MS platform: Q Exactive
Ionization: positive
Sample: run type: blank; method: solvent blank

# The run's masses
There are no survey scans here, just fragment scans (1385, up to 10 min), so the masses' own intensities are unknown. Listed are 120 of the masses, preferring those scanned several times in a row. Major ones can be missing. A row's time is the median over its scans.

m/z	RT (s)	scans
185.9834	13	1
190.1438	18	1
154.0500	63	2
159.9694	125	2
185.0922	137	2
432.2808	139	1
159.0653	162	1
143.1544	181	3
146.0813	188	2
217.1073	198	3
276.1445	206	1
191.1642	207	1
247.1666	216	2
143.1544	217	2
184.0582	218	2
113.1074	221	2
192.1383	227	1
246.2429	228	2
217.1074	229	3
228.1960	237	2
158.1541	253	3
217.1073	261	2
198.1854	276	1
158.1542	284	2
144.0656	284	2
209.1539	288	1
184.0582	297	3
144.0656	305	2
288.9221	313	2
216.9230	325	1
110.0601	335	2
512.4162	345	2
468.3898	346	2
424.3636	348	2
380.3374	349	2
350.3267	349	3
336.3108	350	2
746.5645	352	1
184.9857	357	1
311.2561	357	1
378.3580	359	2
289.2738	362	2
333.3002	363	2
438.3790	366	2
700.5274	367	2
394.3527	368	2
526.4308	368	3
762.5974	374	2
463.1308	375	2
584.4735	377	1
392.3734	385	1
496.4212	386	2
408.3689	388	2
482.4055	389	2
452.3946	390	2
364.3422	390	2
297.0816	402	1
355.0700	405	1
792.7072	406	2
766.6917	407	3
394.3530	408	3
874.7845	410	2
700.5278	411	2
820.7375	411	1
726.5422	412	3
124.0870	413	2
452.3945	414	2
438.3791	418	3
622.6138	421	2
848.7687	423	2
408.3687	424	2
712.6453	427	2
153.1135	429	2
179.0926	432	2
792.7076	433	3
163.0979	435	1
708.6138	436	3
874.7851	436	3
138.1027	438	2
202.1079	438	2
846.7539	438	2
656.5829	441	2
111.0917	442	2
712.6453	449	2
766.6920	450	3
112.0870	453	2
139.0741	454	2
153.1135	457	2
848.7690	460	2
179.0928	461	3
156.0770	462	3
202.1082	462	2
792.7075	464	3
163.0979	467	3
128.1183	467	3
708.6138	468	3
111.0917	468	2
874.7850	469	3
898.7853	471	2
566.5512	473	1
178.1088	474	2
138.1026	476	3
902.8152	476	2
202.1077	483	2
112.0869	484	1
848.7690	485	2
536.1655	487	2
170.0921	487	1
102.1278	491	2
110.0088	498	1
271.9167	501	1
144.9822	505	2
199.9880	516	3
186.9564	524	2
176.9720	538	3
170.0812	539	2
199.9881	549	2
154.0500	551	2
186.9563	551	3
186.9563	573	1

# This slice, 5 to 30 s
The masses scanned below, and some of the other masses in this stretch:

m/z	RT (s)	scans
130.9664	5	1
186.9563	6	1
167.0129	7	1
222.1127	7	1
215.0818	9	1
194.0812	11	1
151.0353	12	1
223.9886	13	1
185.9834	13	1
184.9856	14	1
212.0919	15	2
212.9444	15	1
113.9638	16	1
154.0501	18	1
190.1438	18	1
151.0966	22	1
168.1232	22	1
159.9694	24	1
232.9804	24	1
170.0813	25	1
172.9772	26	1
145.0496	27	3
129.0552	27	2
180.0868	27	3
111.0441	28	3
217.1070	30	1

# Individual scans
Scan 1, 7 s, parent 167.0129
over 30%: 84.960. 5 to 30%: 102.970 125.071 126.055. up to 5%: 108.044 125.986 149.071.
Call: Reads as calcium adduct ion (CaC5H7N2O2+).

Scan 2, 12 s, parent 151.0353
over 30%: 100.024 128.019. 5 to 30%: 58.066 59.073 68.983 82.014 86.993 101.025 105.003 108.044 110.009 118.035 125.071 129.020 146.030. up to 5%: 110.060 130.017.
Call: Reads as magnesium adduct ion (MgC5H7N2O2+). A better scan would help confirm this.

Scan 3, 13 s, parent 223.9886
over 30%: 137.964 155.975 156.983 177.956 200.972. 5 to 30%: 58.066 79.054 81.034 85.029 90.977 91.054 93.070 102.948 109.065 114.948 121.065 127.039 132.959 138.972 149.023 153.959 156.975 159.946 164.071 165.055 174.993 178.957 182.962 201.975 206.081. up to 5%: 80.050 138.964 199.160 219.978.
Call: Reads as inorganic or metal-containing ion.

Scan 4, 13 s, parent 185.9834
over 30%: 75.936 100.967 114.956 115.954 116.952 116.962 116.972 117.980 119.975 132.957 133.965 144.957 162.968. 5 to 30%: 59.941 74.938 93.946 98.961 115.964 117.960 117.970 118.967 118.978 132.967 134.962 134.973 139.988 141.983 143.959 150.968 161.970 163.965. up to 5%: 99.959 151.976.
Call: Reads as inorganic or metal-containing ion.

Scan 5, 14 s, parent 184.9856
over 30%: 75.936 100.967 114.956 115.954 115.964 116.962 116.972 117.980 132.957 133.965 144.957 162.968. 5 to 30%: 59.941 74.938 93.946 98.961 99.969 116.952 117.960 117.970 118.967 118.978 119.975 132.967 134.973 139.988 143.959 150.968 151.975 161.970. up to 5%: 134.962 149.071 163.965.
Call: Reads as inorganic or metal-containing ion.

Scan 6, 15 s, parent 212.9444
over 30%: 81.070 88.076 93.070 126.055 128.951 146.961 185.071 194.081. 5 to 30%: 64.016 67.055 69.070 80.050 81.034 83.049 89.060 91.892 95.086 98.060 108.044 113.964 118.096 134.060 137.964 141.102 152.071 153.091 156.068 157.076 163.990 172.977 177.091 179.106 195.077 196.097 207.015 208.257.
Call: Unassigned.

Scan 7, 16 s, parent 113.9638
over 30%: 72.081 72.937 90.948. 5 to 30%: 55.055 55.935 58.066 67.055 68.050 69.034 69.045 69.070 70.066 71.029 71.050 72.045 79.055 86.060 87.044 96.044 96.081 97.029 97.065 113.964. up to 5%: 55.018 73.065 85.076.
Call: Reads as iron adduct ion (FeC2H4NO+). A better scan would help confirm this.

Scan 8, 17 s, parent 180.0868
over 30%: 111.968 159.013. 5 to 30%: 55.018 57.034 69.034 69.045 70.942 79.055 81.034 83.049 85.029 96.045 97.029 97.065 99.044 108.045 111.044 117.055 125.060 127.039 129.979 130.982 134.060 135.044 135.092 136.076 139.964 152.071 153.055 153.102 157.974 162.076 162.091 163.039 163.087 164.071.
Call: Best ion formula, uncertain: C6H14NO5+. Some main peaks are unassigned, so the spectrum may be mixed.

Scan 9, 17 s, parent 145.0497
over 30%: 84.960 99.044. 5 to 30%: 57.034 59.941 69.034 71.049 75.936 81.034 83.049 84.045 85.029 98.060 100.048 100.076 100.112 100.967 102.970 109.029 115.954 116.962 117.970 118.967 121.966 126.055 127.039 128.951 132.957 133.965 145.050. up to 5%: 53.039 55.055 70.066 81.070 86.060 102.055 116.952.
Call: Composition C6H9O4+; not identified further.

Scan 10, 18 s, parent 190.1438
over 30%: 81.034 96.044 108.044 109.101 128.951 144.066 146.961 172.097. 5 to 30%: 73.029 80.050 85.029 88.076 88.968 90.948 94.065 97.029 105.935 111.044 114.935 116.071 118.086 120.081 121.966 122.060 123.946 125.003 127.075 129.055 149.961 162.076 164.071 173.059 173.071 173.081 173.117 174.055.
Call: Best ion formula, uncertain: C9H20NO3+. Some main peaks are unassigned, so the spectrum may be mixed.

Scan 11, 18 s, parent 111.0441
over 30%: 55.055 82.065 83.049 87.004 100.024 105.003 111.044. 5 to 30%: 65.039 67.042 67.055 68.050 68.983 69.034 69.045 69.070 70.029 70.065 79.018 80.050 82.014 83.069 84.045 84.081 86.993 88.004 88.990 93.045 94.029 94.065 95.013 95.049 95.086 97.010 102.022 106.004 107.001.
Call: C6H7O2+; most likely C6H6O2 as [M+H]+. No structure assigned.

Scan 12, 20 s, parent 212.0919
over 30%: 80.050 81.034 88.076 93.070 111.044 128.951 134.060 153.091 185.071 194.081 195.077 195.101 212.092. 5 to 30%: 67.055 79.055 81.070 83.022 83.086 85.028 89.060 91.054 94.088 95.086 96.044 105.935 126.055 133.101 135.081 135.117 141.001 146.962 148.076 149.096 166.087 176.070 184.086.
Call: Neutral losses: H2O to 194.081, CH2O2 to 166.087, CH2O2 + H2O to 148.076, C5H8O4 to 80.050. By mass alone: 166.087 C9H12NO2+, 149.096 C10H13O+, 135.081 C9H11O+, 133.101 C10H13+, 126.055 C6H8NO2+, 111.044 C6H7O2+, 96.044 C5H6NO+, 95.086 C7H11+, 93.070 C7H9+, 91.054 C7H7+, 89.060 C4H9O2+, 88.076 C4H10NO+, 85.028 C4H5O2+, 83.086 C6H11+, 81.070 C6H9+, 81.034 C5H5O+, 80.050 C5H6N+, 79.055 C6H7+, 67.055 C5H7+. Often a marker: 91.054 (benzyl or tropylium), 89.060 (polyethylene glycol unit); isomers are possible.

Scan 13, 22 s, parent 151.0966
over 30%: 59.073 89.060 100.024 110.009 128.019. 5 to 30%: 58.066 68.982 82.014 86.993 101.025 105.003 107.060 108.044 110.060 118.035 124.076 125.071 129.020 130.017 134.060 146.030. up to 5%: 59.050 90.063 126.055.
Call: C6H15O4+; most likely C6H14O4 as [M+H]+. No structure assigned. Some main peaks are unassigned, so the spectrum may be mixed.

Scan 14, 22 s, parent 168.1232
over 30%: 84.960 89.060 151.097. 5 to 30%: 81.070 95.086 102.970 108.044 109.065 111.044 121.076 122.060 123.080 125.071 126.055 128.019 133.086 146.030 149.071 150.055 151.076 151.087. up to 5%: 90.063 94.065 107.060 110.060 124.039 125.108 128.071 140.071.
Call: Elutes with scan 13, and the two masses fit one molecule, C6H14O4, as [M+H]+ there and [M+NH4]+ here. The ion is then C6H18NO4+.
Annotated peaks: 89.060 = C4H9O2+; 133.086 = C6H13O3+; 151.097 = C6H15O4+

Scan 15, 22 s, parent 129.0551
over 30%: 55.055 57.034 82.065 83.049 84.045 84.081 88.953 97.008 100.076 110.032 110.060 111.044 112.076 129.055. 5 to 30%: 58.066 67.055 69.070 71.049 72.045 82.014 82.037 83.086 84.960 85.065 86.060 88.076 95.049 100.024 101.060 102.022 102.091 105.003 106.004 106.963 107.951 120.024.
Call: Neutral losses: H2O to 111.044, CO to 101.060, CH2O2 to 83.049, C2H2O3 to 55.055. By mass alone: 111.044 C6H7O2+, 101.060 C5H9O2+, 95.049 C6H7O+, 85.065 C5H9O+, 84.045 C4H6NO+, 83.049 C5H7O+, 72.045 C3H6NO+, 71.049 C4H7O+, 69.070 C5H9+, 67.055 C5H7+, 57.034 C3H5O+, 55.055 C4H7+. Often a marker: 84.045 (glutamate or glutamine fragment); isomers are possible.

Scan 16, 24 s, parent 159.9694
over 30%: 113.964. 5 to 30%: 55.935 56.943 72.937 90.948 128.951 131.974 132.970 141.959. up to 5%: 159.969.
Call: Reads as inorganic or metal-containing ion.

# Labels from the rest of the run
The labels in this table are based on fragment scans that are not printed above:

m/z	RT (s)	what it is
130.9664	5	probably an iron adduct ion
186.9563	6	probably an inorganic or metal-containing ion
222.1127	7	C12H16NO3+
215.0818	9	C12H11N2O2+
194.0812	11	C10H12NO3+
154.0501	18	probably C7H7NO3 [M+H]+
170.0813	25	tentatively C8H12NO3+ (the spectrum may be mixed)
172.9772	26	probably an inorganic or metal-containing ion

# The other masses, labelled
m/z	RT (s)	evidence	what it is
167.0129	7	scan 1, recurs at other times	probably a calcium adduct ion (perhaps background, or a peak's tail)
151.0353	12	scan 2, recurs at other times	probably a magnesium adduct ion (perhaps background, or a peak's tail)
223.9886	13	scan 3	probably an inorganic or metal-containing ion
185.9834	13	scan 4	probably an inorganic or metal-containing ion
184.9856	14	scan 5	probably an inorganic or metal-containing ion
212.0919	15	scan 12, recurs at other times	not assigned (perhaps background, or a peak's tail)
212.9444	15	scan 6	not assigned
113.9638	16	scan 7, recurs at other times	probably an iron adduct ion (perhaps background, or a peak's tail)
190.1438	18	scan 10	tentatively C9H20NO3+ (the spectrum may be mixed)
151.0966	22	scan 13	probably C6H14O4 [M+H]+ (the spectrum may be mixed)
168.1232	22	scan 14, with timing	probably [M+NH4]+ of the molecule that gives 151.0966 (C6H14O4)
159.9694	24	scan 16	probably an inorganic or metal-containing ion
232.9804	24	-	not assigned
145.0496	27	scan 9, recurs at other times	probably C6H9O4+ (perhaps background, or a peak's tail)
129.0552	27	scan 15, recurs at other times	not assigned (perhaps background, or a peak's tail)
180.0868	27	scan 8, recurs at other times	tentatively C6H14NO5+ (the spectrum may be mixed) (perhaps background, or a peak's tail)
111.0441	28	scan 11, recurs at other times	probably C6H6O2 [M+H]+ (perhaps background, or a peak's tail)
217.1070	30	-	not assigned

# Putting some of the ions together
- At 22 s, 2 masses probably come from one molecule, C6H14O4: 151.0966 [M+H]+ and 168.1232 [M+NH4]+.